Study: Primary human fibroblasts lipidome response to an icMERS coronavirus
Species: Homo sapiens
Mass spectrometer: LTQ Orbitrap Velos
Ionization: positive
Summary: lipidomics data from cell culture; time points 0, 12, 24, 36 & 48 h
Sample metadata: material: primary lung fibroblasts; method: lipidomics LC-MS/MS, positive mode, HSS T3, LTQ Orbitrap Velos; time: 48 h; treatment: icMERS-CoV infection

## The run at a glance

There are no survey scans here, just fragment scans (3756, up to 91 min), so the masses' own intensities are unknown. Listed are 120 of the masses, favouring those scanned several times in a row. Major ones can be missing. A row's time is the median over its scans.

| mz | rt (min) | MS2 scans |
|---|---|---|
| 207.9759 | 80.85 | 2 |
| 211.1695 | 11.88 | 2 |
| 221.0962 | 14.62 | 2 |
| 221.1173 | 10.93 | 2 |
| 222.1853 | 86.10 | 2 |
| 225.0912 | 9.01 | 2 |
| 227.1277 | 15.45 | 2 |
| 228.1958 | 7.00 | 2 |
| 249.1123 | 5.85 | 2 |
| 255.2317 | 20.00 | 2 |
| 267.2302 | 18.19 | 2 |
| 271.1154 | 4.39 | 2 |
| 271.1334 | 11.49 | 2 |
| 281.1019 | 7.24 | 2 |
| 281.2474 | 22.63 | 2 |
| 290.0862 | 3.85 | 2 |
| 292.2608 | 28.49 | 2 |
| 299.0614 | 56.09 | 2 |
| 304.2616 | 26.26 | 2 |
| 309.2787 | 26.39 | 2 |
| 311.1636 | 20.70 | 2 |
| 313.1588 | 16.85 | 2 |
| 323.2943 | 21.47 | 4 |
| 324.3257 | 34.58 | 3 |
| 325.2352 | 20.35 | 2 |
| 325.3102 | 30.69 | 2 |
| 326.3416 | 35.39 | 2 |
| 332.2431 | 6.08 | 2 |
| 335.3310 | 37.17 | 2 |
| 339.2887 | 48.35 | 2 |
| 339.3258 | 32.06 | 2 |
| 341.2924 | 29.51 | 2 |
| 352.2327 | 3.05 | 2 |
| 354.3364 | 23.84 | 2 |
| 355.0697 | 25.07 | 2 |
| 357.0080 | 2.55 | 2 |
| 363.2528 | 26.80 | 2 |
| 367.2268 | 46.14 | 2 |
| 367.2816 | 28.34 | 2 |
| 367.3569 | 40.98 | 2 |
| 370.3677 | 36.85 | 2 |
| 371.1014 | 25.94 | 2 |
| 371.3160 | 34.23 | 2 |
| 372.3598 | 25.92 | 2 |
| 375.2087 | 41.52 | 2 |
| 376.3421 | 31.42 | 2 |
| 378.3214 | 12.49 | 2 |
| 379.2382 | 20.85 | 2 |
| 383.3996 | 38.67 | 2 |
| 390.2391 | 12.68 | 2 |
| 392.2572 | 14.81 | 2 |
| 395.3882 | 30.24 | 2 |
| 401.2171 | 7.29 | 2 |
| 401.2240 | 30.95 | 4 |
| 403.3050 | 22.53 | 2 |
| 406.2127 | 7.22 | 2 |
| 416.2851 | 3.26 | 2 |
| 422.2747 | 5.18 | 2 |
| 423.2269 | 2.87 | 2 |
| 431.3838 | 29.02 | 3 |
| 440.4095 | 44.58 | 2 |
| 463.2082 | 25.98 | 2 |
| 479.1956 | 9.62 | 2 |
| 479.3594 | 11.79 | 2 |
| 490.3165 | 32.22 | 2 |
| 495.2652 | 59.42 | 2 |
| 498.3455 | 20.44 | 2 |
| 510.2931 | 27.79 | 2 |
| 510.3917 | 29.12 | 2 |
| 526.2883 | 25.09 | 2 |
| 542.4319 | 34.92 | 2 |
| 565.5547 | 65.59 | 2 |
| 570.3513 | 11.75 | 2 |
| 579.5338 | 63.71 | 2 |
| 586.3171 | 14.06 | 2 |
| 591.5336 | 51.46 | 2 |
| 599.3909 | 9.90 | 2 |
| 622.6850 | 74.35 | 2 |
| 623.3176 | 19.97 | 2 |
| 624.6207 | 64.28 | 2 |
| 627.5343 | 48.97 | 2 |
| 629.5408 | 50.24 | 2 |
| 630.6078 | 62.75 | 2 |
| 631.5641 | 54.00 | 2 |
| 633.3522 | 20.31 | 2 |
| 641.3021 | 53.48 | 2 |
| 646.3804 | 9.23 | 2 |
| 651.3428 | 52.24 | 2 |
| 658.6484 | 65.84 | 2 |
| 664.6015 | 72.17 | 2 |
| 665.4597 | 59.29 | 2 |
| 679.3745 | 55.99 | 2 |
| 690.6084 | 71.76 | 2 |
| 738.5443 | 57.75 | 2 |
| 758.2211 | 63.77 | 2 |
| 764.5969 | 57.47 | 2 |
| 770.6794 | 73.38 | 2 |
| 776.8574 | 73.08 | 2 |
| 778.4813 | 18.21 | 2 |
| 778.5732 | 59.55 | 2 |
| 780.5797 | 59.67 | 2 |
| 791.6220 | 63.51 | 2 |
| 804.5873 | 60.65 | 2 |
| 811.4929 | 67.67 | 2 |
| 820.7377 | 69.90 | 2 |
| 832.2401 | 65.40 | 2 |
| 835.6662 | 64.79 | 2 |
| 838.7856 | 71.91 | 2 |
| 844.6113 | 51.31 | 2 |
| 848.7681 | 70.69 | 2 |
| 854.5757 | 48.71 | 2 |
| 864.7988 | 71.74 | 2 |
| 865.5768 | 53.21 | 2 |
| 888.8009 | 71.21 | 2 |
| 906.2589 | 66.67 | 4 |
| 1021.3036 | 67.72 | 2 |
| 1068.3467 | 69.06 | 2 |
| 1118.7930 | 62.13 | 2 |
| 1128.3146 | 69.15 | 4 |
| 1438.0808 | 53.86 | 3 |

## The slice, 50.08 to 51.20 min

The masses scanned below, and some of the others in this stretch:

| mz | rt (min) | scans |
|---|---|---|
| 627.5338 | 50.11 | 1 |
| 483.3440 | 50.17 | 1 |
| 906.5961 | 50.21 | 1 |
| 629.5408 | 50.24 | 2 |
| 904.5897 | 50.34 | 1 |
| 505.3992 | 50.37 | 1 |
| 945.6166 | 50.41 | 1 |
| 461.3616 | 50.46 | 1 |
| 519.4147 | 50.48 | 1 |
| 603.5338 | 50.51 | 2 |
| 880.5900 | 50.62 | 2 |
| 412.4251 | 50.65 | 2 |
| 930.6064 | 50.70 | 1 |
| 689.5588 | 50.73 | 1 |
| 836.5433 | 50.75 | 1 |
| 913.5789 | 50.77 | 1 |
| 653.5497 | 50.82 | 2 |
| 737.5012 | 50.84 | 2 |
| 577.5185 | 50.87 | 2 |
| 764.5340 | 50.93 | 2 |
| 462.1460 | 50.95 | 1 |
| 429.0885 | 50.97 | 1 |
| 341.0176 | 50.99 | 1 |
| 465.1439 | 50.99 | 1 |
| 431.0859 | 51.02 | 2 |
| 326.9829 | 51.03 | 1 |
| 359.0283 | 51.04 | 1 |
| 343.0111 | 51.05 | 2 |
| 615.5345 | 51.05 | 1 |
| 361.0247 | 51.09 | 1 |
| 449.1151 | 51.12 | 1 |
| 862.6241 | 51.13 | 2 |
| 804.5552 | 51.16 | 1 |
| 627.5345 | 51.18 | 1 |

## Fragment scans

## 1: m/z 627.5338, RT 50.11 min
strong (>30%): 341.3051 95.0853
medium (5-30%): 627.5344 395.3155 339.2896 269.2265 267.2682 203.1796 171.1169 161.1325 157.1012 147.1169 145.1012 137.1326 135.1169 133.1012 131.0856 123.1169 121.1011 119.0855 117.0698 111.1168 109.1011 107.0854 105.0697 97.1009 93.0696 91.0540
Best ion formula, uncertain: C41H71O4+.
Assigned peaks: 627.5344 C41H71O4+ precursor; 395.3155 C24H43O4+; 341.3051 C21H41O3+; 339.2896 C21H39O3+; 269.2265 C20H29+; 267.2682 C18H35O+; 203.1796 C15H23+; 171.1169 C13H15+; 161.1325 C12H17+; 157.1012 C12H13+; 147.1169 C11H15+; 145.1012 C11H13+; 137.1326 C10H17+; 135.1169 C10H15+; 133.1012 C10H13+; 131.0856 C10H11+; 123.1169 C9H15+; 121.1011 C9H13+; 119.0855 C9H11+; 117.0698 C9H9+; 111.1168 C8H15+; 109.1011 C8H13+; 107.0854 C8H11+; 105.0697 C8H9+; 97.1009 C7H13+; 95.0853 C7H11+; 93.0696 C7H9+; 91.0540 C7H7+

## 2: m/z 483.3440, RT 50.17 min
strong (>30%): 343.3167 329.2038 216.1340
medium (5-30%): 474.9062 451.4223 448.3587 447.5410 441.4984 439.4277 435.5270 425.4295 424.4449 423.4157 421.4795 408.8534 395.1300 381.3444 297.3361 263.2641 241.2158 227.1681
Best ion formula, uncertain: C29H48NaO4+. Another ion of the same compound would help confirm this.

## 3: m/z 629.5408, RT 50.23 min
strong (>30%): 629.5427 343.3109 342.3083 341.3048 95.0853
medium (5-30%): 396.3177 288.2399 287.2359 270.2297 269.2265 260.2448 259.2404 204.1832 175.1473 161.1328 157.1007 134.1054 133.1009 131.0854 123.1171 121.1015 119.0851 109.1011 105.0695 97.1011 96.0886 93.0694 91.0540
Best ion formula, uncertain: C41H71O4+. What was isolated is the M+2 isotope of that ion. Confidence 0.77.

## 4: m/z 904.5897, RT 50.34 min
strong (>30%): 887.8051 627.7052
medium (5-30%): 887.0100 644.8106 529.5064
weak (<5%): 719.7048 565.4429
Best ion formula, uncertain: C47H87NO13P+. Much of the strong signal is not assigned to this ion.

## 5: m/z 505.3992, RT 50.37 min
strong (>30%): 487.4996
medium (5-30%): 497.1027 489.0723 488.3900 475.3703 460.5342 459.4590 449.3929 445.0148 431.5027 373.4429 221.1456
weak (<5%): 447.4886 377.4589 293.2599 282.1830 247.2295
Best ion formula, uncertain: C30H53N2O4+. A better scan would help confirm this.

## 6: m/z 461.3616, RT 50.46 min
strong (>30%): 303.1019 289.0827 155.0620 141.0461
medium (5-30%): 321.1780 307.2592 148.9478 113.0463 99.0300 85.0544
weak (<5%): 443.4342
The ion is C29H49O4+. A better scan would help confirm this. Much of the strong signal is not assigned to this ion.

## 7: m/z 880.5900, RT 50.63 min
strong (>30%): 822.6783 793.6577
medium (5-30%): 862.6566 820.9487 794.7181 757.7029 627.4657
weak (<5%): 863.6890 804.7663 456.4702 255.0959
Best ion formula, uncertain: C45H87NO13P+. Much of the strong signal is not assigned to this ion.

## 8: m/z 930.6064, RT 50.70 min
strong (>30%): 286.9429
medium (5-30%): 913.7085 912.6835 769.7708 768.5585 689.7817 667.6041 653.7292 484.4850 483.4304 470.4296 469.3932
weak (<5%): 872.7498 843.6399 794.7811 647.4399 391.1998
A weak lead: PI 40:5, C49H85O13P, [M+NH4]+. Confidence 0.58.
Assigned peaks: 286.9429 C5H4O12P+

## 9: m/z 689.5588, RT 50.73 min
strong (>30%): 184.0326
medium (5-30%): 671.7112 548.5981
The ion is C38H78N2O6P+. A better scan would help confirm this.

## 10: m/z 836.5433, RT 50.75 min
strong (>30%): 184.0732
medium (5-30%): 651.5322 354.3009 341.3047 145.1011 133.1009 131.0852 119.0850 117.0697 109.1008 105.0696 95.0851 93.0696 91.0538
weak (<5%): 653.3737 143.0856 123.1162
Ion C46H79NO10P+, likely [M+H]+ of C46H78NO10P; structure open. Confidence 0.95. Likely class: Glycerophospholipids.
Assigned peaks: 354.3009 C21H40NO3+; 341.3047 C21H41O3+; 184.0732 C5H15NO4P+; 145.1011 C11H13+; 143.0856 C11H11+; 133.1009 C10H13+; 131.0852 C10H11+; 123.1162 C9H15+; 119.0850 C9H11+; 117.0697 C9H9+; 109.1008 C8H13+; 105.0696 C8H9+; 95.0851 C7H11+; 93.0696 C7H9+; 91.0538 C7H7+

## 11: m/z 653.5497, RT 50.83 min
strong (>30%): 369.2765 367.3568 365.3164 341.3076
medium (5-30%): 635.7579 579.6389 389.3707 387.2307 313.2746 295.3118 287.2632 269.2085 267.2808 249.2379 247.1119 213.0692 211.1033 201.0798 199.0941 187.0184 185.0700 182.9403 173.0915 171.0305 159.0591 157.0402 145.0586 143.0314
The ion is C43H73O4+. A better scan would help confirm this.

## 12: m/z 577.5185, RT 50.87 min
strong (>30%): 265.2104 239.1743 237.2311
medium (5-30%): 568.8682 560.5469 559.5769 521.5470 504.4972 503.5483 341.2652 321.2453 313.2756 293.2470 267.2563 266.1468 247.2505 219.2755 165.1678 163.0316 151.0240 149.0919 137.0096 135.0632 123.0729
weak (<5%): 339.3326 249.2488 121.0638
The ion is C37H69O4+. A better scan would help confirm this.

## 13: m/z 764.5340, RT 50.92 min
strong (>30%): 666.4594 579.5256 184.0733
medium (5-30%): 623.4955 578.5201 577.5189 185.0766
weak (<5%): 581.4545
Best ion formula, uncertain: C40H77NO10P+. What was isolated is the M+2 isotope of that ion. Confidence 0.52.

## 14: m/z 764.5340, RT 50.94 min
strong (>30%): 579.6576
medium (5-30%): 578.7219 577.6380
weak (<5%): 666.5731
Best ion formula, uncertain: C40H77NO10P+. What was isolated is the M+2 isotope of that ion.

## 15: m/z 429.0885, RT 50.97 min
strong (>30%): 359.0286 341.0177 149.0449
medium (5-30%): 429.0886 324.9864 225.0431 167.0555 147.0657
Reads as siloxane background ion. Confidence 0.95.

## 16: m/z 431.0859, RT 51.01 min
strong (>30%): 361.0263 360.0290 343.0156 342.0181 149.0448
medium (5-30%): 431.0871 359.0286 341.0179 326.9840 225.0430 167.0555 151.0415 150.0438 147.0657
Reads as metal adduct ion. Confidence 0.54.

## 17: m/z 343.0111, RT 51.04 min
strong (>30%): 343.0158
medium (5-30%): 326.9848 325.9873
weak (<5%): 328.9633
Reads as inorganic or metal-containing ion. Confidence 0.80.

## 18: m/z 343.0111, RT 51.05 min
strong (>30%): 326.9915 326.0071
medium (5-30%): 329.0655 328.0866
Reads as inorganic or metal-containing ion. A better scan would help confirm this. Confidence 0.78.

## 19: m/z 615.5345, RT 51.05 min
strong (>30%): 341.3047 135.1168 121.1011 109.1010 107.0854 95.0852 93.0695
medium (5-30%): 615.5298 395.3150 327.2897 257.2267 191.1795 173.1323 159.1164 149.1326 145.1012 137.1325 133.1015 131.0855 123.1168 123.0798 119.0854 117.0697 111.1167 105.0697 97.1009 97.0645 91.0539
Best ion formula, uncertain: C40H71O4+. Confidence 0.87. Likely class: Glycerolipids.
Assigned peaks: 615.5298 C40H71O4+ precursor; 395.3150 C24H43O4+; 341.3047 C21H41O3+; 327.2897 C20H39O3+; 257.2267 C19H29+; 191.1795 C14H23+; 173.1323 C13H17+; 159.1164 C12H15+; 149.1326 C11H17+; 145.1012 C11H13+; 137.1325 C10H17+; 135.1168 C10H15+; 133.1015 C10H13+; 131.0855 C10H11+; 123.1168 C9H15+; 123.0798 C8H11O+; 121.1011 C9H13+; 119.0854 C9H11+; 117.0697 C9H9+; 111.1167 C8H15+; 109.1010 C8H13+; 107.0854 C8H11+; 105.0697 C8H9+; 97.1009 C7H13+; 97.0645 C6H9O+; 95.0852 C7H11+; 93.0695 C7H9+; 91.0539 C7H7+

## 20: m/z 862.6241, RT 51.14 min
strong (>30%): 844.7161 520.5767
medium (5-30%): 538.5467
The ion is C46H88NO13+. A better scan would help confirm this. Much of the strong signal is not assigned to this ion.

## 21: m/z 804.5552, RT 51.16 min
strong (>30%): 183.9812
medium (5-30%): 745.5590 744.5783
Best ion formula, uncertain: C46H79NO8P+. A better scan would help confirm this.

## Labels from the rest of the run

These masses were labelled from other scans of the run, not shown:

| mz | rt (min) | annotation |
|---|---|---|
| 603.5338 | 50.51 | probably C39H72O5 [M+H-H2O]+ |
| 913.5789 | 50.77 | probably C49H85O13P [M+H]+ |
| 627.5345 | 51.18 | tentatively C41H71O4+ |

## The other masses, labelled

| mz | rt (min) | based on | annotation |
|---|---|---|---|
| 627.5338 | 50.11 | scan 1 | tentatively C41H71O4+ |
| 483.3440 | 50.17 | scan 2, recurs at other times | tentatively C29H48NaO4+ (perhaps background, or a peak's tail) |
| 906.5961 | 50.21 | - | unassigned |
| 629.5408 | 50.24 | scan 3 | perhaps an isotope peak of C41H71O4+ |
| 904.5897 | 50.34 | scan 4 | tentatively C47H87NO13P+ (the spectrum may be mixed) |
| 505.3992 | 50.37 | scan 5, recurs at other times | tentatively C30H53N2O4+ (perhaps background, or a peak's tail) |
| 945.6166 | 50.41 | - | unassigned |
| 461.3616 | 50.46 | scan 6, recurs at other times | probably C29H49O4+ (the spectrum may be mixed) (perhaps background, or a peak's tail) |
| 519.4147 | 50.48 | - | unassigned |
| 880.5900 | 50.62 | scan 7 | tentatively C45H87NO13P+ (the spectrum may be mixed) |
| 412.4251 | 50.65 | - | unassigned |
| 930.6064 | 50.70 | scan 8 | tentatively PI 40:5, C49H85O13P [M+NH4]+ |
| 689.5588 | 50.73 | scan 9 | probably C38H78N2O6P+ |
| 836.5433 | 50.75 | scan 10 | probably C46H78NO10P [M+H]+ |
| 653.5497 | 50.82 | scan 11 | probably C43H73O4+ |
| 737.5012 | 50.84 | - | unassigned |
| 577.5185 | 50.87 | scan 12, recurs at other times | probably C37H69O4+ (perhaps background, or a peak's tail) |
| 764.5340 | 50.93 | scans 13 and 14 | perhaps an isotope peak of C40H77NO10P+ |
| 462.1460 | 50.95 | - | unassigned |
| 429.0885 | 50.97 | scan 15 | probably a siloxane background ion |
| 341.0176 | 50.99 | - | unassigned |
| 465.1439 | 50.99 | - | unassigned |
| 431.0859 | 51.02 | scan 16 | probably a metal adduct ion |
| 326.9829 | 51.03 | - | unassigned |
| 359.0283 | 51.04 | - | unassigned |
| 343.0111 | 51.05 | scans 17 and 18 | probably an inorganic or metal-containing ion |
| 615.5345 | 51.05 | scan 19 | tentatively C40H71O4+ |
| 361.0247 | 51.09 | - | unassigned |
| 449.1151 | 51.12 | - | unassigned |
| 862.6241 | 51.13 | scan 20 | probably C46H88NO13+ (the spectrum may be mixed) |
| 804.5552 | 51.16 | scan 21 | tentatively C46H79NO8P+ |